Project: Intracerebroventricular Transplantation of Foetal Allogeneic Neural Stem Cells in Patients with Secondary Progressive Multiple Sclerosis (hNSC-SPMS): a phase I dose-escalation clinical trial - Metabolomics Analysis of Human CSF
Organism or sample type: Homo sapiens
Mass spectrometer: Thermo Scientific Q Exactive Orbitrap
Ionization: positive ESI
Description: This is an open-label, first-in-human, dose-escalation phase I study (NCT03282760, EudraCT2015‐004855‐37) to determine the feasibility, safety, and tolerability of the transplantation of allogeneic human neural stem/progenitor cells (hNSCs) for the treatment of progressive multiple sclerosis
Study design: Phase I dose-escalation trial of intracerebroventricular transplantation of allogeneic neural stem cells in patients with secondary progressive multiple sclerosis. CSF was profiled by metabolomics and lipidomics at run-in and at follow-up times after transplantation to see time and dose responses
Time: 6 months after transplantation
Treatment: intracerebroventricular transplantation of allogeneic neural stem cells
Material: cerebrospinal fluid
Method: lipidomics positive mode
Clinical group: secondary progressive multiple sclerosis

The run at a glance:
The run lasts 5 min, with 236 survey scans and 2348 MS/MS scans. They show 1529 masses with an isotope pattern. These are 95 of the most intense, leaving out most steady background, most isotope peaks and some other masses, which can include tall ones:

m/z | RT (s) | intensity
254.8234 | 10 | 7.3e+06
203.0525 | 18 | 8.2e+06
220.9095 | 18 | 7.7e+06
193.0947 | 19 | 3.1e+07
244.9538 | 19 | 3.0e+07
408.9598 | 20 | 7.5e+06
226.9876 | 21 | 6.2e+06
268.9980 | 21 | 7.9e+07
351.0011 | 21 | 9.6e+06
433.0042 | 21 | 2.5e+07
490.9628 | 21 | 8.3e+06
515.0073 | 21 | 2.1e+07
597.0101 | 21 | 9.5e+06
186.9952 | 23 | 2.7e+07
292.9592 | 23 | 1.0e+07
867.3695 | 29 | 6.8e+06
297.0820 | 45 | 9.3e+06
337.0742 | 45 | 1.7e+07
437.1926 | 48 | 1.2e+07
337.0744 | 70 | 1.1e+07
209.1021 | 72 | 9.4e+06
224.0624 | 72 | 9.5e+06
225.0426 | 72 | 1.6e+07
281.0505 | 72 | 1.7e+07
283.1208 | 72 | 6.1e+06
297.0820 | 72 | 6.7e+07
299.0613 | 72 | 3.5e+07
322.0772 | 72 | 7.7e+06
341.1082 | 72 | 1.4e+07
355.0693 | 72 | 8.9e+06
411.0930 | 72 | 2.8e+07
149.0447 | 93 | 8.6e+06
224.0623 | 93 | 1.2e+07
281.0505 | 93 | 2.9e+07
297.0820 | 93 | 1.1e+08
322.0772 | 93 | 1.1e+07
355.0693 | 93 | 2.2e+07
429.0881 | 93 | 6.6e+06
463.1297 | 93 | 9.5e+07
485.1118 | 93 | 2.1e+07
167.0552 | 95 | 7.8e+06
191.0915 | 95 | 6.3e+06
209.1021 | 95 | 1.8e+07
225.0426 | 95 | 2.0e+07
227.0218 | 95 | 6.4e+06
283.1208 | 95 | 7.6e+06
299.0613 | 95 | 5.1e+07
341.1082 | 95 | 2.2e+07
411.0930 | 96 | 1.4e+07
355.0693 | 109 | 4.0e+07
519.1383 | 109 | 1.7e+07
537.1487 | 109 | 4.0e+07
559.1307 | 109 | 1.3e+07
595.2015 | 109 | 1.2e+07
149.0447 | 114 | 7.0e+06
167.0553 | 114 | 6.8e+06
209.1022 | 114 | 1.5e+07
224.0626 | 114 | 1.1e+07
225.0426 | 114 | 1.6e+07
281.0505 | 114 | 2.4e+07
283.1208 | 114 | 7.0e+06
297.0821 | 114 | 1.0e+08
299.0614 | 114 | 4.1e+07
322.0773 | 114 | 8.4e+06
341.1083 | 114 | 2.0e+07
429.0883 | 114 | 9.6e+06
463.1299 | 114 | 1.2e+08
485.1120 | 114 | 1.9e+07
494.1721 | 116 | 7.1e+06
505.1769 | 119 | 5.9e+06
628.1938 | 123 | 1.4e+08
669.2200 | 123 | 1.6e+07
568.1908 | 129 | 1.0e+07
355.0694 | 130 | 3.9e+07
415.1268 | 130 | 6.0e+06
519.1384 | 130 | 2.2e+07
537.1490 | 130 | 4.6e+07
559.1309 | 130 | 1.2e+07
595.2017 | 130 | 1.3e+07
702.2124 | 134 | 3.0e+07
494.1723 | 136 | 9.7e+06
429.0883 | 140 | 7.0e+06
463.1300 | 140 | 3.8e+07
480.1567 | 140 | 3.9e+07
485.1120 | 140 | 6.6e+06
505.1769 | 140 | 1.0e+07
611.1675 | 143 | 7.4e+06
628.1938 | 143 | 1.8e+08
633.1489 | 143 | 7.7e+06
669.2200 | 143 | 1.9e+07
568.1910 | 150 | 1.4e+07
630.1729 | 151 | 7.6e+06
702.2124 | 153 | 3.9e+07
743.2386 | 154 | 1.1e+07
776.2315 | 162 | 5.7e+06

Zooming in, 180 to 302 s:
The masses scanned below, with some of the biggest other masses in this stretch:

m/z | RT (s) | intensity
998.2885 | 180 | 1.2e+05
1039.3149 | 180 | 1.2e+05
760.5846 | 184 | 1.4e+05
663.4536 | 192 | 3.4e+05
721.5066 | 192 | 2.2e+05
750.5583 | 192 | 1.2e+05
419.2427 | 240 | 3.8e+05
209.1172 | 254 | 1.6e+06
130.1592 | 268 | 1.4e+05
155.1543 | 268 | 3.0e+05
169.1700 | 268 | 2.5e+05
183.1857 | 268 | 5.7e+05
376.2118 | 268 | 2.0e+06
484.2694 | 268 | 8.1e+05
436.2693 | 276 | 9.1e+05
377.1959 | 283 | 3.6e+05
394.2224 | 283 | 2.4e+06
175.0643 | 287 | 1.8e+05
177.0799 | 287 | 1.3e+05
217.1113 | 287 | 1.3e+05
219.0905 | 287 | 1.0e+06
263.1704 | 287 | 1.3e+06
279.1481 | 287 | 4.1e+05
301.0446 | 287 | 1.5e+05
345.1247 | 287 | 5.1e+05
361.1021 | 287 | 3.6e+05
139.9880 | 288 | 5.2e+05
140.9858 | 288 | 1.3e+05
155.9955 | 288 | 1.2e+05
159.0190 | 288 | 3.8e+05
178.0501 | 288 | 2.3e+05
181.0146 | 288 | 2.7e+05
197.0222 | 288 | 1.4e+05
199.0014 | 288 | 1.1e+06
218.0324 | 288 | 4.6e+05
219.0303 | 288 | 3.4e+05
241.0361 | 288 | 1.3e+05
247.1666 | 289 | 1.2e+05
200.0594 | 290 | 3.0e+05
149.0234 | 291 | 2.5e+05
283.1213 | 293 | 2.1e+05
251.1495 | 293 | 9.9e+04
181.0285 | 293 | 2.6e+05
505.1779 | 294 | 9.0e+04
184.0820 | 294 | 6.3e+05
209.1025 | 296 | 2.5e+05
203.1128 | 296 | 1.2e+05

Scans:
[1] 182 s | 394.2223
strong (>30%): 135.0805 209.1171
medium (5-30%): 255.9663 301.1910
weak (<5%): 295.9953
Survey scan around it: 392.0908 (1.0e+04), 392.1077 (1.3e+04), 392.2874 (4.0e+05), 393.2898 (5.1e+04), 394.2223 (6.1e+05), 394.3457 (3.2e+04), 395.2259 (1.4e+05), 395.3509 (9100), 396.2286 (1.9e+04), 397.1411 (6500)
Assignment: Best structure, with high confidence: Bisphenol A bis(2,3-dihydroxypropyl) ether, CC(C)(c1ccc(OCC(O)CO)cc1)c1ccc(OCC(O)CO)cc1 (C21H28O6, [M+NH4]+). Class: Benzene and substituted derivatives.
Assigned peaks: 135.0805 = C9H11O+ | 209.1171 = C12H17O3+ (C9H15NO3 lost)
Structure candidates for C21H28O6 [M+NH4]+, most likely first: Bisphenol A bis(2,3-dihydroxypropyl) ether, CC(C)(c1ccc(OCC(O)CO)cc1)c1ccc(OCC(O)CO)cc1, p=0.90 | not listed, p=0.10

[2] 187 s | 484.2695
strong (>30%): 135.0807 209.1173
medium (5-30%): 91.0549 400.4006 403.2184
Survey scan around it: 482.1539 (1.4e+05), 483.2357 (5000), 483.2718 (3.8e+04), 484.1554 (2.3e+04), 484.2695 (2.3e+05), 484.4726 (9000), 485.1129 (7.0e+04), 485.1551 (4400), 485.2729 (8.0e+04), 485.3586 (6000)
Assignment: Likely formula C28H34O6 ([M+NH4]+, ion C28H38NO6+). Class: Benzene and substituted derivatives.
Assigned peaks: 91.0549 = C7H7+ | 135.0807 = C9H11O+ | 209.1173 = C12H17O3+
Structure candidates for C28H34O6 [M+NH4]+, most likely first: CC(C)(c1ccc(OCC(O)CO)cc1)c1ccc(OCC(O)COCc2ccccc2)cc1 (in silico), p=0.22 | not listed, p=0.78

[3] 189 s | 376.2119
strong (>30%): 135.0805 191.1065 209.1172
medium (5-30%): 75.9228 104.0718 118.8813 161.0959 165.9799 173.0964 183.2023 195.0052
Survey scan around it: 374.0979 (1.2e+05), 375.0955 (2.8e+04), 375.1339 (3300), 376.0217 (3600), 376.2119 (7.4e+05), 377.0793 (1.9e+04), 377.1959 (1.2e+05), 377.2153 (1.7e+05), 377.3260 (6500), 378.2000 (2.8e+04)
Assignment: The ion is C21H30NO5+. Class: Benzene and substituted derivatives.
Assigned peaks: 135.0805 = C9H11O+ | 161.0959 = C11H13O+ | 173.0964 = C12H13O+ | 191.1065 = C12H15O2+ (C9H15NO3 lost) | 209.1172 = C12H17O3+ (C9H13NO2 lost)

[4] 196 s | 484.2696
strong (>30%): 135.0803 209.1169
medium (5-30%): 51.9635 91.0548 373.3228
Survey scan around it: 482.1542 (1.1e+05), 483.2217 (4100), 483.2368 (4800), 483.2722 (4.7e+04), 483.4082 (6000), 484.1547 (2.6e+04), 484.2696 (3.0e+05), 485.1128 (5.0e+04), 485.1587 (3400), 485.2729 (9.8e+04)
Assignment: Likely formula C28H34O6 ([M+NH4]+, ion C28H38NO6+). Class: Benzene and substituted derivatives.
Assigned peaks: 91.0548 = C7H7+ | 135.0803 = C9H11O+ | 209.1169 = C12H17O3+
Structure candidates for C28H34O6 [M+NH4]+, most likely first: CC(C)(c1ccc(OCC(O)CO)cc1)c1ccc(OCC(O)COCc2ccccc2)cc1 (in silico), p=0.22 | not listed, p=0.78

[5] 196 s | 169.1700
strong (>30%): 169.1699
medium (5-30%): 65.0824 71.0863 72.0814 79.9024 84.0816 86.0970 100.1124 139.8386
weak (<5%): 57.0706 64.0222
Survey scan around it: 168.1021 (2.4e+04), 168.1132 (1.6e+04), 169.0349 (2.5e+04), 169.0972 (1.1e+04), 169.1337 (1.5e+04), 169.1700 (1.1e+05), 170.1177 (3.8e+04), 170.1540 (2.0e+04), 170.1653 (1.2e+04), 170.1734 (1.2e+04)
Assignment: The ion is C10H21N2+.
Assigned peaks: 57.0706 = C4H9+ (C6H12N2 lost) | 71.0863 = C5H11+ (C5H10N2 lost) | 72.0814 = C4H10N+ (C6H11N lost) | 84.0816 = C5H10N+ (C5H11N lost) | 86.0970 = C5H12N+ (C5H9N lost) | 100.1124 = C6H14N+ (C4H7N lost) | 169.1699 = C10H21N2+ (precursor)

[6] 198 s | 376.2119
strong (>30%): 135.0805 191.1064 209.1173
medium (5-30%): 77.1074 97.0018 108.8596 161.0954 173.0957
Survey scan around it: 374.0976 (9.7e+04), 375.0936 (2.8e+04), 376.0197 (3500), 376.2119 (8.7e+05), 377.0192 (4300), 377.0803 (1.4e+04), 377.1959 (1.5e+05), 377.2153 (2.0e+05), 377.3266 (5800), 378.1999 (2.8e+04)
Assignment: Putatively Bisphenol A (2,3-dihydroxypropyl) glycidyl ether (C21H26O5, [M+NH4]+): CC(C)(c1ccc(OCC(O)CO)cc1)c1ccc(OCC2CO2)cc1.
Assigned peaks: 135.0805 = C9H11O+ | 173.0957 = C12H13O+ | 191.1064 = C12H15O2+ (C9H15NO3 lost) | 209.1173 = C12H17O3+ (C9H13NO2 lost)

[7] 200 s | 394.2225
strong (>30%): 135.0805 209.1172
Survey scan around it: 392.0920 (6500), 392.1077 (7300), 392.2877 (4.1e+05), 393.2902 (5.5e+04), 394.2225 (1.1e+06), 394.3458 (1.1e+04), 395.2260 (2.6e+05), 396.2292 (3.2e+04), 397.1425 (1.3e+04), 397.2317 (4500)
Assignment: Best structure, with high confidence: Bisphenol A bis(2,3-dihydroxypropyl) ether, CC(C)(c1ccc(OCC(O)CO)cc1)c1ccc(OCC(O)CO)cc1 (C21H28O6, [M+NH4]+).
Assigned peaks: 135.0805 = C9H11O+ | 209.1172 = C12H17O3+ (C9H15NO3 lost)
Structure candidates for C21H28O6 [M+NH4]+, most likely first: Bisphenol A bis(2,3-dihydroxypropyl) ether, CC(C)(c1ccc(OCC(O)CO)cc1)c1ccc(OCC(O)CO)cc1, p=0.90 | not listed, p=0.10

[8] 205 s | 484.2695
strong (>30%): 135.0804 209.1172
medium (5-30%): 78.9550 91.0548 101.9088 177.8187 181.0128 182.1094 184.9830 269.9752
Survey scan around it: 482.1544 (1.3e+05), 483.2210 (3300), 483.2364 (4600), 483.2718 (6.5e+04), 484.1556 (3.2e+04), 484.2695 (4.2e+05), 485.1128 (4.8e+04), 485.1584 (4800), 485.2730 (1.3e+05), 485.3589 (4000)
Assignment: Likely formula C28H34O6 ([M+NH4]+, ion C28H38NO6+). Class: Benzene and substituted derivatives.
Assigned peaks: 91.0548 = C7H7+ | 135.0804 = C9H11O+ | 181.0128 = C8H5O5+ | 209.1172 = C12H17O3+
Structure candidates for C28H34O6 [M+NH4]+, most likely first: CC(C)(c1ccc(OCC(O)CO)cc1)c1ccc(OCC(O)COCc2ccccc2)cc1 (in silico), p=0.22 | not listed, p=0.78

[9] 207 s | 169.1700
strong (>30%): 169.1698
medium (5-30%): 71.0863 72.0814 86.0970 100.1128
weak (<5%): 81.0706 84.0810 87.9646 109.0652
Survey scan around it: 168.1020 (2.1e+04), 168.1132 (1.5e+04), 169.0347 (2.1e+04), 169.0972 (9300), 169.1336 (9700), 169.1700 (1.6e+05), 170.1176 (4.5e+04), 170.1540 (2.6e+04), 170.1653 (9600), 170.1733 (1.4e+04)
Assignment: The ion is C10H21N2+.
Assigned peaks: 71.0863 = C5H11+ (C5H10N2 lost) | 72.0814 = C4H10N+ (C6H11N lost) | 81.0706 = C6H9+ (C4H12N2 lost) | 84.0810 = C5H10N+ (C5H11N lost) | 86.0970 = C5H12N+ (C5H9N lost) | 100.1128 = C6H14N+ (C4H7N lost) | 169.1698 = C10H21N2+ (precursor)

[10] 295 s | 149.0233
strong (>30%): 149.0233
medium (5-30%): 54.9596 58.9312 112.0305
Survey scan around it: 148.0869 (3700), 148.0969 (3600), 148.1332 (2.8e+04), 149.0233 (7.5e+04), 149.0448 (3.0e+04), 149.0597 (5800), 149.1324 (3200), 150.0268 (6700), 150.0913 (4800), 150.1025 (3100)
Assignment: The ion is C8H5O3+. This scan alone may not settle the call.

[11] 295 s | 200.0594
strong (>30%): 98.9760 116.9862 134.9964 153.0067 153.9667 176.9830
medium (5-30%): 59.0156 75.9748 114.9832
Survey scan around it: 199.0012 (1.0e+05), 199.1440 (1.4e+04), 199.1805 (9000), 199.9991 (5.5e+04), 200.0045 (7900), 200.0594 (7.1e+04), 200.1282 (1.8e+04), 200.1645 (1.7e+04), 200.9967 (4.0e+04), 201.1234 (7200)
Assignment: Probably not a sample metabolite as such: calcium adduct ion, CaC8H13N2Na+. The spectrum may be mixed.

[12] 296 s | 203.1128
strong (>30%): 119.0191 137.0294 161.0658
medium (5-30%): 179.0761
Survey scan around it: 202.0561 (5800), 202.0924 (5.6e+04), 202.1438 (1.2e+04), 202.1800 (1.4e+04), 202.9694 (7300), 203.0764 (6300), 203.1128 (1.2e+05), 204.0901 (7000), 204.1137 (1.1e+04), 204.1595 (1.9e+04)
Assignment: Probably not a sample metabolite as such: magnesium adduct ion, MgC8H19O4+.

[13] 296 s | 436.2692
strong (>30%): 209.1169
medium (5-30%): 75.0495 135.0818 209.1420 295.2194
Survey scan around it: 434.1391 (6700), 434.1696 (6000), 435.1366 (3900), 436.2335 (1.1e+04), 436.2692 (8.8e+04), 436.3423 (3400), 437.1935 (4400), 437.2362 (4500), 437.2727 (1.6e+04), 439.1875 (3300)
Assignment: Ion formula probably C24H38NO6+. This scan alone may not settle the call.
Assigned peaks: 135.0818 = C9H11O+ | 209.1169 = C12H17O3+ | 209.1420 = C12H19NO2+•

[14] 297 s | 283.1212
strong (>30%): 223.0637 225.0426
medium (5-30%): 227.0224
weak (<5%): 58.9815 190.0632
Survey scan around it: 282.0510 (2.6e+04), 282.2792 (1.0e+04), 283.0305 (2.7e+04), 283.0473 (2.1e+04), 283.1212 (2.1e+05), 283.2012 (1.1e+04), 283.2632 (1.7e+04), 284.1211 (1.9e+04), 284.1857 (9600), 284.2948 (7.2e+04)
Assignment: Likely siloxane background ion.

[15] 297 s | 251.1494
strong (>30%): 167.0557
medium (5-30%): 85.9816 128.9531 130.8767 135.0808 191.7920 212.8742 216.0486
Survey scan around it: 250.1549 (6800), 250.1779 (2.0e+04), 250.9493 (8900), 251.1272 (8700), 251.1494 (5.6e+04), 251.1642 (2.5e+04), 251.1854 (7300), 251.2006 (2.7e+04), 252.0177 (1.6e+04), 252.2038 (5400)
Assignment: Likely siloxane background ion. The spectrum may be mixed.

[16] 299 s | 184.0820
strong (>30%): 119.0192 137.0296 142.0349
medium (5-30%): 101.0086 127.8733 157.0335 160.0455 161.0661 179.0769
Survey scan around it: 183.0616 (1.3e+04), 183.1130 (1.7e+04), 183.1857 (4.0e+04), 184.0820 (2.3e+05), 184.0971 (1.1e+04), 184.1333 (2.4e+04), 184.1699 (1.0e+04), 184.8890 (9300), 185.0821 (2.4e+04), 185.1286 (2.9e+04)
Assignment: Probably not a sample metabolite as such: magnesium adduct ion, MgC7H14NO3+.

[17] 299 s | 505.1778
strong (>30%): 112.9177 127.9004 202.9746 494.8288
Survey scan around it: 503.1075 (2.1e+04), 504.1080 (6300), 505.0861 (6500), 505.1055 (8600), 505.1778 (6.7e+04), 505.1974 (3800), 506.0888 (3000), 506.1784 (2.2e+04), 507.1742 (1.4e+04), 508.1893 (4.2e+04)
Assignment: Likely siloxane background ion. This scan alone may not settle the call.

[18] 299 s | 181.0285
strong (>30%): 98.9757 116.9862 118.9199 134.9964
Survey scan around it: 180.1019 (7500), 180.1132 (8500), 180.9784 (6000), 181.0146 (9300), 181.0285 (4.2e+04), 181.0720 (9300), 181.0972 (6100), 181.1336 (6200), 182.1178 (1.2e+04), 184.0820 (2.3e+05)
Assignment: Probably not a sample metabolite as such: calcium adduct ion, CaC6H9N2O2+. The spectrum may be mixed.

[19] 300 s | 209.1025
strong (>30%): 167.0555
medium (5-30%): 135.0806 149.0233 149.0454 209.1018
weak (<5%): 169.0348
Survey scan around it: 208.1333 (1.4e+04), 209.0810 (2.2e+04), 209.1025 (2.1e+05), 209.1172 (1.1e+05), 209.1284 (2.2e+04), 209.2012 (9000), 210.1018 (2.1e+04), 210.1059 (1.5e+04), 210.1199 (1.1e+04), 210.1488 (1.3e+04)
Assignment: Ion formula probably C8H17O6+.
Assigned peaks: 149.0454 = C5H9O5+ (C3H8O lost) | 167.0555 = C5H11O6+ (C3H6 lost) | 209.1018 = C8H17O6+ (precursor)
Structure candidates for C8H16O6 [M+H]+, most likely first: propan-2-yl (2S,3R,4R)-2,3,4,5-tetrahydroxypentanoate, CC(C)OC(=O)C(O)C(O)C(O)CO, p=0.19 | not listed, p=0.81

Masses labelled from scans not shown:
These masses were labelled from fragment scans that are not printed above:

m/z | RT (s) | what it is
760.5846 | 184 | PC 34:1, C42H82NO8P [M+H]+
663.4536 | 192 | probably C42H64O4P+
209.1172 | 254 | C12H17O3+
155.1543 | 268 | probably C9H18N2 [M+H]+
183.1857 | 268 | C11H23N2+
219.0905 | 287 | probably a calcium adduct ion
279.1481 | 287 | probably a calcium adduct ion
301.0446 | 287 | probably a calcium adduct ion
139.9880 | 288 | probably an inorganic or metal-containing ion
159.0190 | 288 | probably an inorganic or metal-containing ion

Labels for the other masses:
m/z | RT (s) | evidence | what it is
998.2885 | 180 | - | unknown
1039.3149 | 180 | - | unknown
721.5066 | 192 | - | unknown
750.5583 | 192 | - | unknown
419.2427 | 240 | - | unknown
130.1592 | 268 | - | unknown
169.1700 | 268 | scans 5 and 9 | C10H21N2+
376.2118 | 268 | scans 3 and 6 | putatively Bisphenol A (2,3-dihydroxypropyl) glycidyl ether, C21H26O5 [M+NH4]+, usually a lab contaminant
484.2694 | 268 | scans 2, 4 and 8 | probably C28H34O6 [M+NH4]+
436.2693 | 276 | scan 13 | tentatively C24H38NO6+
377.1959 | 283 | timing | probably [M+H]+ of the molecule that gives 394.2224 (Bisphenol A bis(2,3-dihydroxypropyl) ether), usually a lab contaminant
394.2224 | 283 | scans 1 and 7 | Bisphenol A bis(2,3-dihydroxypropyl) ether, C21H28O6 [M+NH4]+, usually a lab contaminant
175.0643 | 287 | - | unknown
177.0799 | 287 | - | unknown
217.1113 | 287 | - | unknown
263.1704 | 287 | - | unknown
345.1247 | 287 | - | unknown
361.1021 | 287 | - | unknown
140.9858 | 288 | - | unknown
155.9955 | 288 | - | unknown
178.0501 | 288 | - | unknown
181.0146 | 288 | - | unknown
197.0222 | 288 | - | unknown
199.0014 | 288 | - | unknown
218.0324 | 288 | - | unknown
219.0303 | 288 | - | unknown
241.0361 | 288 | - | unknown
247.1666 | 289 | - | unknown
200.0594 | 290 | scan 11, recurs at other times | probably a calcium adduct ion (perhaps background, or a peak's tail)
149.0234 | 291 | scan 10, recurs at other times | probably C8H5O3+ (perhaps background, or a peak's tail)
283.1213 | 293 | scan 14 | probably a siloxane background ion
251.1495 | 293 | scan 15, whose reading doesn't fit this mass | unknown
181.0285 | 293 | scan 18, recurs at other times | probably a calcium adduct ion (perhaps background, or a peak's tail)
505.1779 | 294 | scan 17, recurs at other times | probably a siloxane background ion (perhaps background, or a peak's tail)
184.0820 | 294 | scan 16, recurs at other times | probably a magnesium adduct ion (perhaps background, or a peak's tail)
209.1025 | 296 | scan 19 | tentatively C8H17O6+
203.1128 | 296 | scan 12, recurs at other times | probably a magnesium adduct ion (perhaps background, or a peak's tail)

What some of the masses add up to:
- At 283 s, 2 masses probably come from one molecule, Bisphenol A bis(2,3-dihydroxypropyl) ether (C21H28O6), usually a lab contaminant: 394.2224 [M+NH4]+ and 377.1959 [M+H]+.